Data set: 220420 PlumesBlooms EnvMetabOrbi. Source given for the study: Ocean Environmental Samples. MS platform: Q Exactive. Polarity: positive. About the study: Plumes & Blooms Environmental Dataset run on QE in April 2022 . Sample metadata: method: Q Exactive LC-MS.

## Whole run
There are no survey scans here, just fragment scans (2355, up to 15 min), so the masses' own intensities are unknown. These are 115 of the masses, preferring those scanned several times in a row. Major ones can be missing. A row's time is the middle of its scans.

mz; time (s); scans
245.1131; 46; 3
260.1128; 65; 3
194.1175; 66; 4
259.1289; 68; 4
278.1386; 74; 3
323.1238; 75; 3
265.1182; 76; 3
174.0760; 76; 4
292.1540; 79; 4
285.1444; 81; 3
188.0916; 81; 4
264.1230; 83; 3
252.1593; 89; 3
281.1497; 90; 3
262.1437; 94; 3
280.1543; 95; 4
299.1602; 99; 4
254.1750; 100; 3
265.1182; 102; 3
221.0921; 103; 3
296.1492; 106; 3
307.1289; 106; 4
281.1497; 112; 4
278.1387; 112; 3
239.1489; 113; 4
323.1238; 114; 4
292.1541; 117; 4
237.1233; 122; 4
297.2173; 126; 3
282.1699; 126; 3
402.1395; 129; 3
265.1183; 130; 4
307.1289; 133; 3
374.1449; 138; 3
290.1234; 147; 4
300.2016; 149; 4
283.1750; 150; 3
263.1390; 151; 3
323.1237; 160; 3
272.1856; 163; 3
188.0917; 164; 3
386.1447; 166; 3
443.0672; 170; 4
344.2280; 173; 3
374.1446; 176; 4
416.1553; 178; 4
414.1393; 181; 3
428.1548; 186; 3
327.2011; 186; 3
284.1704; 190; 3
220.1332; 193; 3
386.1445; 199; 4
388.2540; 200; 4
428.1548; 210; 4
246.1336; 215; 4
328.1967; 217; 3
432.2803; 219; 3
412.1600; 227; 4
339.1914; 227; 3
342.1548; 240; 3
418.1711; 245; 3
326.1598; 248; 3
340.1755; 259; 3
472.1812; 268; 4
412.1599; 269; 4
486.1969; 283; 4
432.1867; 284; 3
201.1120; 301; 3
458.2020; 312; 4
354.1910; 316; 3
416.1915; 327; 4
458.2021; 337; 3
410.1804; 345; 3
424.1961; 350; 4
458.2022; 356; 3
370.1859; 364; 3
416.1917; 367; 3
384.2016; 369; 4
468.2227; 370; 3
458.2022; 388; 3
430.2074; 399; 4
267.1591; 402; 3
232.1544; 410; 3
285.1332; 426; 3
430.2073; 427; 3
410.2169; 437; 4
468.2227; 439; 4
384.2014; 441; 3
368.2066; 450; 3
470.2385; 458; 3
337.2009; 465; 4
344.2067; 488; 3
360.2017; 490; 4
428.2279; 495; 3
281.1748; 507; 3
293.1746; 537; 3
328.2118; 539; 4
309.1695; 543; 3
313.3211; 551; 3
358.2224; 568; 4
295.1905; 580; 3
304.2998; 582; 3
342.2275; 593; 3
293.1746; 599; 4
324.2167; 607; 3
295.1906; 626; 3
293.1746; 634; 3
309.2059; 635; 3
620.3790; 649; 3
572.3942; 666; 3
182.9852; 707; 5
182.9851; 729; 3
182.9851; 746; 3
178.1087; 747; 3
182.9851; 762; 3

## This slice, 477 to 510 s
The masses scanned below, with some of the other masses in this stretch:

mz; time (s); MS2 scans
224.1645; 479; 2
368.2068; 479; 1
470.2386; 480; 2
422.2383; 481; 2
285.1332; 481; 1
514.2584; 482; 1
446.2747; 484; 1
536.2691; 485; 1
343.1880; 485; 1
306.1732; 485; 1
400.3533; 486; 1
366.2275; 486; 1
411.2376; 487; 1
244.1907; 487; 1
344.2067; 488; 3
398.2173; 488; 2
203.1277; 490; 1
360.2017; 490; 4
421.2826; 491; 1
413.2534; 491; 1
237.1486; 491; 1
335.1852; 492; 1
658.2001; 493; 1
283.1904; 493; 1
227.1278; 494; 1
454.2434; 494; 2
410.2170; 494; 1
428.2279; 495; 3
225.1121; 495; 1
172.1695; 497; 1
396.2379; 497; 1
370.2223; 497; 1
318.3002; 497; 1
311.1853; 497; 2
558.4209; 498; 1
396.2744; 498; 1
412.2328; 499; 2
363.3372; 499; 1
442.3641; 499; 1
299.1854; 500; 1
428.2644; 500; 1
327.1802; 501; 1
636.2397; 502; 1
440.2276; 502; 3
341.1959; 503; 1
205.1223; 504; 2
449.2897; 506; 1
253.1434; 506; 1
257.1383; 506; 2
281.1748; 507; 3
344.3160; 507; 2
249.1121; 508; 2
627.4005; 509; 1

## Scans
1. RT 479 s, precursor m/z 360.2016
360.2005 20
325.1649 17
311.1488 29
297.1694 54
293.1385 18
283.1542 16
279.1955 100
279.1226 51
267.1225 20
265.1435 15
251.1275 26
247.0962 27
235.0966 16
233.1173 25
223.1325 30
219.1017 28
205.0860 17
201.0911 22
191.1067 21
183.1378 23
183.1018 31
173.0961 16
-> Tentative composition C17H30NO7+.
Annotated peaks: 360.2005: precursor; 325.1649: C17H25O6+; 311.1488: C16H23O6+; 297.1694: C16H25O5+; 293.1385: C16H21O5+; 283.1542: C15H23O5+; 279.1226: C15H19O5+; 267.1225: C14H19O5+; 265.1435: C15H21O4+; 251.1275: C14H19O4+; 247.0962: C14H15O4+; 233.1173: C14H17O3+; 223.1325: C13H19O3+; 191.1067: C12H15O2+; 183.1378: C11H19O2+; 183.1018: C10H15O3+; 173.0961: C12H13O+

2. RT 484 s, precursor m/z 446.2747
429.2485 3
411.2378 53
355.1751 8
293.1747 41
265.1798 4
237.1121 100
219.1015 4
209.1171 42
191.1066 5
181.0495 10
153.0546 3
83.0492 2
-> Likely formula C22H36O8 ([M+NH4]+, ion C22H40NO8+).
Annotated peaks: 411.2378: C22H35O7+; 237.1121: C13H17O4+; 219.1015: C13H15O3+; 209.1171: C12H17O3+; 191.1066: C12H15O2+; 181.0495: C9H9O4+

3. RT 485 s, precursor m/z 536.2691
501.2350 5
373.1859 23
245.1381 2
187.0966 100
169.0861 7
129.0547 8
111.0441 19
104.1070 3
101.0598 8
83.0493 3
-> Likely formula C24H38O12 ([M+NH4]+, ion C24H42NO12+). Class: Carboxylic acids and derivatives.
Annotated peaks: 373.1859: C18H29O8+; 187.0966: C9H15O4+; 169.0861: C9H13O3+; 129.0547: C6H9O3+; 111.0441: C6H7O2+; 101.0598: C5H9O2+

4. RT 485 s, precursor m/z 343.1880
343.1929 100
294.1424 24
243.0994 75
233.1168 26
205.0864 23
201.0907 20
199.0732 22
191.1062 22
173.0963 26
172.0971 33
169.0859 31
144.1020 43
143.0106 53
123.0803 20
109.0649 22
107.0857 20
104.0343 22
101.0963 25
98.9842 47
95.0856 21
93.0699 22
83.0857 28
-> Fragments with one fitting formula: 172.0971 C8H14NO3+, 169.0859 C9H13O3+, 144.1020 C7H14NO2+, 123.0803 C8H11O+, 109.0649 C7H9O+, 107.0857 C8H11+, 104.0343 C3H6NO3+, 101.0963 C6H13O+, 95.0856 C7H11+, 93.0699 C7H9+, 83.0857 C6H11+. No confident formula. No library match.

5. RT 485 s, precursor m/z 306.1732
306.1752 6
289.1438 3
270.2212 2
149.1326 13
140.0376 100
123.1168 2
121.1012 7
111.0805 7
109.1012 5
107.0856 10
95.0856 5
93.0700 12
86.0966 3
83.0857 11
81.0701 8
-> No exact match. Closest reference: FA 11:1 amide of taurine ([M+H]+ 292.1577), shifted by +14.0157 (+CH2). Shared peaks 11, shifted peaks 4. Likely C14H27NO4S, observed as [M+H]+. Likely change: one more CH2 (methylated form or homolog). Treat the relationship as a lead only.
Annotated peaks: 306.1752: precursor; 149.1326: C11H17+; 140.0376: C3H10NO3S+; 123.1168: C9H15+; 121.1012: C9H13+; 111.0805: C7H11O+; 109.1012: C8H13+; 107.0856: C8H11+; 95.0856: C7H11+; 93.0700: C7H9+; 83.0857: C6H11+; 81.0701: C6H9+

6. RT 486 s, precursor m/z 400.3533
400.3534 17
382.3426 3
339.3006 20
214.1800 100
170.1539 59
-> Likely formula C22H45N3O3 ([M+H]+, ion C22H46N3O3+).
Annotated peaks: 400.3534: precursor; 339.3006: C20H39N2O2+; 214.1800: C12H24NO2+; 170.1539: C10H20NO+
Possible structures for C22H45N3O3 [M+H]+ (probability): CCCCCCCC(=O)NCCN(CCO)CCNC(=O)CCCCCCC (0.21); CCCCCCCC(=O)NCCNCCN(CCO)C(=O)CCCCCCC (in silico) (0.03); none of these (0.76)

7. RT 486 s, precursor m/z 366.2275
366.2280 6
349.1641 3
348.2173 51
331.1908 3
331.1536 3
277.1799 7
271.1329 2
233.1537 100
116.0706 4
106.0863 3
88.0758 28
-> Likely formula C20H31NO5 ([M+H]+, ion C20H32NO5+).
Annotated peaks: 366.2280: precursor; 348.2173: C20H30NO4+; 277.1799: C17H25O3+; 233.1537: C15H21O2+; 116.0706: C5H10NO2+; 88.0758: C4H10NO+
Possible structures for C20H31NO5 [M+H]+ (probability): CC(C)(C)c1cc(C(=O)C(=O)N(CCO)CCO)cc(C(C)(C)C)c1O (in silico) (0.24); none of these (0.76)

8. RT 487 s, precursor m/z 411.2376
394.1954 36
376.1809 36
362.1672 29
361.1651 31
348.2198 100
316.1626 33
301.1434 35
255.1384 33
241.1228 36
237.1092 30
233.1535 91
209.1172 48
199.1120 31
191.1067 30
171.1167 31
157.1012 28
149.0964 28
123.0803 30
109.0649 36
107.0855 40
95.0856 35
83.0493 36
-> Tentative composition C22H35O7+.
Annotated peaks: 233.1535: C15H21O2+; 209.1172: C12H17O3+; 199.1120: C14H15O+; 191.1067: C12H15O2+; 171.1167: C13H15+; 157.1012: C12H13+; 149.0964: C10H13O+; 123.0803: C8H11O+; 109.0649: C7H9O+; 107.0855: C8H11+; 95.0856: C7H11+; 83.0493: C5H7O+

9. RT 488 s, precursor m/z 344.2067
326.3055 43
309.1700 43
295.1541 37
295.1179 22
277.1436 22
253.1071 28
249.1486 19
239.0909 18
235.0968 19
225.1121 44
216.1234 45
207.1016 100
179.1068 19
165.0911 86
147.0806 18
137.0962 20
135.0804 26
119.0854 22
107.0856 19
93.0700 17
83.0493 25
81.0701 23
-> The ion is C17H30NO6+. This scan alone may not settle the call.
Annotated peaks: 309.1700: C17H25O5+; 295.1541: C16H23O5+; 277.1436: C16H21O4+; 249.1486: C15H21O3+; 225.1121: C12H17O4+; 216.1234: C10H18NO4+; 179.1068: C11H15O2+; 165.0911: C10H13O2+; 147.0806: C10H11O+; 137.0962: C9H13O+; 135.0804: C9H11O+; 119.0854: C9H11+; 107.0856: C8H11+; 93.0700: C7H9+; 83.0493: C5H7O+; 81.0701: C6H9+

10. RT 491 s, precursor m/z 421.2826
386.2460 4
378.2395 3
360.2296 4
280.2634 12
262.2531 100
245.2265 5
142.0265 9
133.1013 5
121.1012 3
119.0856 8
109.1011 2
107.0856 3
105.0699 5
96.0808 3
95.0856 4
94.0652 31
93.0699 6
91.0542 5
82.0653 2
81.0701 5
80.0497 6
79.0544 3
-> Likely formula C20H41N2O5P ([M+H]+, ion C20H42N2O5P+). Class: Organic phosphoric acids and derivatives.
Annotated peaks: 360.2296: C18H35NO4P+; 280.2634: C18H34NO+; 262.2531: C18H32N+; 245.2265: C18H29+; 142.0265: C2H9NO4P+; 133.1013: C10H13+; 119.0856: C9H11+; 105.0699: C8H9+; 95.0856: C7H11+; 94.0652: C6H8N+; 93.0699: C7H9+; 91.0542: C7H7+; 81.0701: C6H9+; 80.0497: C5H6N+
Possible structures for C20H41N2O5P [M+H]+ (probability): CCCCCCCCCC=CCCC=CC(O)C(N)COP(=O)(O)OCCN (in silico) (0.16); none of these (0.84)

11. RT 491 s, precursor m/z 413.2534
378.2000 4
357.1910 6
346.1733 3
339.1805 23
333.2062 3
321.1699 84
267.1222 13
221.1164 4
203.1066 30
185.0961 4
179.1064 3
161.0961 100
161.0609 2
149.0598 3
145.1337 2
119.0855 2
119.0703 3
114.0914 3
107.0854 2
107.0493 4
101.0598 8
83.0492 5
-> Likely formula C22H36O7 ([M+H]+, ion C22H37O7+).
Annotated peaks: 357.1910: C18H29O7+; 339.1805: C18H27O6+; 267.1222: C14H19O5+; 203.1066: C13H15O2+; 185.0961: C13H13O+; 161.0961: C11H13O+; 107.0493: C7H7O+; 101.0598: C5H9O2+; 83.0492: C5H7O+

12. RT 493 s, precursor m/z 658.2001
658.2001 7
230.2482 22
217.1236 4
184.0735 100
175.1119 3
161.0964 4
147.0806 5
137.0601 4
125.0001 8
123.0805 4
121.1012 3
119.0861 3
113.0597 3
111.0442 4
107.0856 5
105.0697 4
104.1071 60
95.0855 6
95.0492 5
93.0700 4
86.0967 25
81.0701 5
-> Fragments with one fitting formula: 104.1071 C5H14NO+, 95.0855 C7H11+, 95.0492 C6H7O+, 86.0967 C5H12N+, 81.0701 C6H9+. Possible markers: 104.1071 (choline). No confident formula. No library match.

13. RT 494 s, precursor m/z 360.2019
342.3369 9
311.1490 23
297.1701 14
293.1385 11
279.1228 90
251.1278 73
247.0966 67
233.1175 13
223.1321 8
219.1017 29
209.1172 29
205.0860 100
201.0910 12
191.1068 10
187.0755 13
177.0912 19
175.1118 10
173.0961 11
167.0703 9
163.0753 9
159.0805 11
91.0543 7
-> Probably not a sample metabolite as such: calcium adduct ion, CaC12H33N4O4Na+.

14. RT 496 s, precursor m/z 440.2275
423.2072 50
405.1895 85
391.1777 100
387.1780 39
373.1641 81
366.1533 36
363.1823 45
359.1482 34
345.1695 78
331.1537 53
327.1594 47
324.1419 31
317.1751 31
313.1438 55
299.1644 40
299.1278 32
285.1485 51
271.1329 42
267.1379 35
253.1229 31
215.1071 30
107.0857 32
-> Likely formula C22H30O8 ([M+NH4]+, ion C22H34NO8+).
Annotated peaks: 373.1641: C21H25O6+; 359.1482: C20H23O6+; 345.1695: C20H25O5+; 331.1537: C19H23O5+; 327.1594: C20H23O4+; 317.1751: C19H25O4+; 313.1438: C19H21O4+; 299.1644: C19H23O3+; 215.1071: C14H15O2+; 107.0857: C8H11+

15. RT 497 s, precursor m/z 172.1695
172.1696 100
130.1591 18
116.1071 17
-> Likely formula C10H21NO ([M+H]+, ion C10H22NO+).
Annotated peaks: 172.1696: precursor; 130.1591: C8H20N+; 116.1071: C6H14NO+
Possible structures for C10H21NO [M+H]+ (probability): N,N-Dibutylacetamide, CCCCN(CCCC)C(C)=O (0.39); none of these (0.61)

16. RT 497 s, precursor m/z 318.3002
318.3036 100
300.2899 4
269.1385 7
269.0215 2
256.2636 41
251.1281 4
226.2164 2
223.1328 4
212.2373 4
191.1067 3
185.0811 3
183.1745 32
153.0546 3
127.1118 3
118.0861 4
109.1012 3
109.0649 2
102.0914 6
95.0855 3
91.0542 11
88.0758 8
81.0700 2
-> Losses from the precursor: H2O to 300.2899. Candidate ion formulas, none certain: C18H40NO3+ 0.70. Under C18H40NO3+: assigned ions: 300.2899 C18H38NO2+, 256.2636 C16H34NO+, 212.2373 C14H30N+, 127.1118 C8H15O+, 118.0861 C5H12NO2+, 109.1012 C8H13+, 109.0649 C7H9O+, 102.0914 C5H12NO+, 95.0855 C7H11+, 91.0542 C7H7+, 88.0758 C4H10NO+, 81.0700 C6H9+. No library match.

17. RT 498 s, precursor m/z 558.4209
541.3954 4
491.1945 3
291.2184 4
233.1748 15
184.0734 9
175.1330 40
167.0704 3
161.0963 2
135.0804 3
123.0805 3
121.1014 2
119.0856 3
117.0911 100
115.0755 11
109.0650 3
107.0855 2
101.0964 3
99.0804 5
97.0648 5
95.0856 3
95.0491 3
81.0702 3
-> [M+NH4]+ of C27H56O10; best candidate, uncertain: PPG (9), CC(O)COC(C)COC(C)COC(C)COC(C)COC(C)COC(C)COC(C)COC(C)CO. Class: Organooxygen compounds.
Annotated peaks: 233.1748: C12H25O4+; 175.1330: C9H19O3+; 117.0911: C6H13O2+; 115.0755: C6H11O2+; 99.0804: C6H11O+; 97.0648: C6H9O+
Possible structures for C27H56O10 [M+NH4]+ (probability): PPG (9), CC(O)COC(C)COC(C)COC(C)COC(C)COC(C)COC(C)COC(C)COC(C)CO (0.64); none of these (0.36)

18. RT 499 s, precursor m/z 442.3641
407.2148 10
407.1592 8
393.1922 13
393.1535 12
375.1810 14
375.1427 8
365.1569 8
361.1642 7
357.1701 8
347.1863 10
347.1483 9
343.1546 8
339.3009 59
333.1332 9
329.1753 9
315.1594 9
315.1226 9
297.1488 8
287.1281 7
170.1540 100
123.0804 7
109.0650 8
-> Fragments with one fitting formula: 170.1540 C10H20NO+, 123.0804 C8H11O+, 109.0650 C7H9O+. Candidate ion formulas, none certain: C24H48N3O4+ 0.16. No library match.

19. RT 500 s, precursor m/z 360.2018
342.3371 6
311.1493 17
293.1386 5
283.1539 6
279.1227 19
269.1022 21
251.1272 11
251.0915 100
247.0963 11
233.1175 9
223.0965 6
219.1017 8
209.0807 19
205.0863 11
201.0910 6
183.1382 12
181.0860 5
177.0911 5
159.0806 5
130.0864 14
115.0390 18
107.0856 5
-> Probably not a sample metabolite as such: calcium adduct ion, CaC12H33N4O4Na+.

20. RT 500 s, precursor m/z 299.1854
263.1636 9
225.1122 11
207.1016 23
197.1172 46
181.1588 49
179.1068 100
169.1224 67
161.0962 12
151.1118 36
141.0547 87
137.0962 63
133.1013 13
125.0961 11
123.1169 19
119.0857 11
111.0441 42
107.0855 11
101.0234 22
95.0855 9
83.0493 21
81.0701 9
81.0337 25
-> The ion is C16H27O5+.
Annotated peaks: 263.1636: C16H23O3+; 225.1122: C12H17O4+; 197.1172: C11H17O3+; 181.1588: C12H21O+; 179.1068: C11H15O2+; 169.1224: C10H17O2+; 161.0962: C11H13O+; 151.1118: C10H15O+; 141.0547: C7H9O3+; 137.0962: C9H13O+; 133.1013: C10H13+; 125.0961: C8H13O+; 123.1169: C9H15+; 119.0857: C9H11+; 111.0441: C6H7O2+; 107.0855: C8H11+; 101.0234: C4H5O3+; 95.0855: C7H11+; 83.0493: C5H7O+; 81.0701: C6H9+; 81.0337: C5H5O+

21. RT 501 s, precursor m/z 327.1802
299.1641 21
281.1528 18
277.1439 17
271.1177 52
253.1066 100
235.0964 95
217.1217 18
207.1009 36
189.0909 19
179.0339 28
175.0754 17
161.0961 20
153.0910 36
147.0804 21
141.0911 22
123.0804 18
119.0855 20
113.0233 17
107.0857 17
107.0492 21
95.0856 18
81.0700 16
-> Likely formula C17H26O6 ([M+H]+, ion C17H27O6+).
Annotated peaks: 277.1439: C16H21O4+; 271.1177: C13H19O6+; 253.1066: C13H17O5+; 217.1217: C14H17O2+; 207.1009: C12H15O3+; 179.0339: C9H7O4+; 175.0754: C11H11O2+; 161.0961: C11H13O+; 153.0910: C9H13O2+; 147.0804: C10H11O+; 141.0911: C8H13O2+; 123.0804: C8H11O+; 119.0855: C9H11+; 113.0233: C5H5O3+; 107.0857: C8H11+; 107.0492: C7H7O+; 95.0856: C7H11+; 81.0700: C6H9+

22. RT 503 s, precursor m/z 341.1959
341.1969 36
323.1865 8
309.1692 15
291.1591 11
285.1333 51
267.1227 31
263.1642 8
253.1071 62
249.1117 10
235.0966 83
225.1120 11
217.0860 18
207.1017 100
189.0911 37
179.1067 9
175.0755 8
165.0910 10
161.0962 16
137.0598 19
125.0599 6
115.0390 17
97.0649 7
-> Likely formula C18H28O6 ([M+H]+, ion C18H29O6+).
Annotated peaks: 341.1969: precursor; 309.1692: C17H25O5+; 291.1591: C17H23O4+; 285.1333: C14H21O6+; 267.1227: C14H19O5+; 263.1642: C16H23O3+; 253.1071: C13H17O5+; 225.1120: C12H17O4+; 207.1017: C12H15O3+; 179.1067: C11H15O2+; 175.0755: C11H11O2+; 165.0910: C10H13O2+; 161.0962: C11H13O+; 137.0598: C8H9O2+; 125.0599: C7H9O2+; 115.0390: C5H7O3+; 97.0649: C6H9O+

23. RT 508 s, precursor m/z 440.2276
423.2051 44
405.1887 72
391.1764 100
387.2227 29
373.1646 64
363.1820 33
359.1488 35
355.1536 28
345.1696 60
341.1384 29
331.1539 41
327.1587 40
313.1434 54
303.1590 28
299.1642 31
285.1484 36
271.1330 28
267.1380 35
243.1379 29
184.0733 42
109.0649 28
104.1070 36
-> Fragments with one fitting formula: 109.0649 C7H9O+, 104.1070 C5H14NO+. Possible markers: 104.1070 (choline). No confident formula. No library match.

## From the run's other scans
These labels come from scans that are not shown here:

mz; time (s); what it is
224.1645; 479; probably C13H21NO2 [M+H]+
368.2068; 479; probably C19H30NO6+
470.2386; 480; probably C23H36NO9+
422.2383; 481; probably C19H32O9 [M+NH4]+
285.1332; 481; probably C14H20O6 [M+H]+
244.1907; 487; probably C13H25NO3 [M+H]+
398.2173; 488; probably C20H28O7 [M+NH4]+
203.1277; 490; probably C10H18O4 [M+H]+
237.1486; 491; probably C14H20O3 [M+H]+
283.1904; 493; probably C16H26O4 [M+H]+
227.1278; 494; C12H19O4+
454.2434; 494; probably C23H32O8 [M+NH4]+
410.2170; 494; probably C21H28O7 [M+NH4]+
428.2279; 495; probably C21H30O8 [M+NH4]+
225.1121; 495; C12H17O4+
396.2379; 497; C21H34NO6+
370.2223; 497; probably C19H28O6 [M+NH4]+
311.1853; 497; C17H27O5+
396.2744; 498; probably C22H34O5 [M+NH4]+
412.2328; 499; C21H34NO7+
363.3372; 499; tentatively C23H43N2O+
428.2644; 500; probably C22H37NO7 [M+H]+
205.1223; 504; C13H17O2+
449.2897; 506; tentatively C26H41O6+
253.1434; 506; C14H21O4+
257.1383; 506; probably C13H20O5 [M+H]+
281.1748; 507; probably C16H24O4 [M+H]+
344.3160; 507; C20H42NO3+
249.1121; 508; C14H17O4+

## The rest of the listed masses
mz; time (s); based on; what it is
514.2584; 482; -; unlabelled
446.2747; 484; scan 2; probably C22H36O8 [M+NH4]+
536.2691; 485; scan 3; probably C24H38O12 [M+NH4]+
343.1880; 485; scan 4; unlabelled
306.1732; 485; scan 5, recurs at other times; probably C14H27NO4S [M+H]+ (perhaps background, or a peak's tail)
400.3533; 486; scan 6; probably C22H45N3O3 [M+H]+
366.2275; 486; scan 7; probably C20H31NO5 [M+H]+
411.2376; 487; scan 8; tentatively C22H35O7+
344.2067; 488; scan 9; probably C17H30NO6+
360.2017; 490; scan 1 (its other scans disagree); tentatively C17H30NO7+
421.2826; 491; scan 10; probably C20H41N2O5P [M+H]+
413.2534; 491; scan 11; probably C22H36O7 [M+H]+
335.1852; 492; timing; probably [M+H-H2O]+ of the molecule that gives 370.2223 (C19H28O6)
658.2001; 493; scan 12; unlabelled
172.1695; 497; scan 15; probably C10H21NO [M+H]+
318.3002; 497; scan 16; unlabelled
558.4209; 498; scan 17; tentatively PPG (9), C27H56O10 [M+NH4]+, usually a lab contaminant
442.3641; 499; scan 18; unlabelled
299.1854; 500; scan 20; C16H27O5+
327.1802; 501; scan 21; probably C17H26O6 [M+H]+
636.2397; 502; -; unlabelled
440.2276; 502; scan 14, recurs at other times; probably C22H30O8 [M+NH4]+ (perhaps background, or a peak's tail)
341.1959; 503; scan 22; probably C18H28O6 [M+H]+
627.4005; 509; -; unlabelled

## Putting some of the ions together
- At 497 s, 2 masses probably come from one molecule, C19H28O6: 370.2223 [M+NH4]+ and 335.1852 [M+H-H2O]+.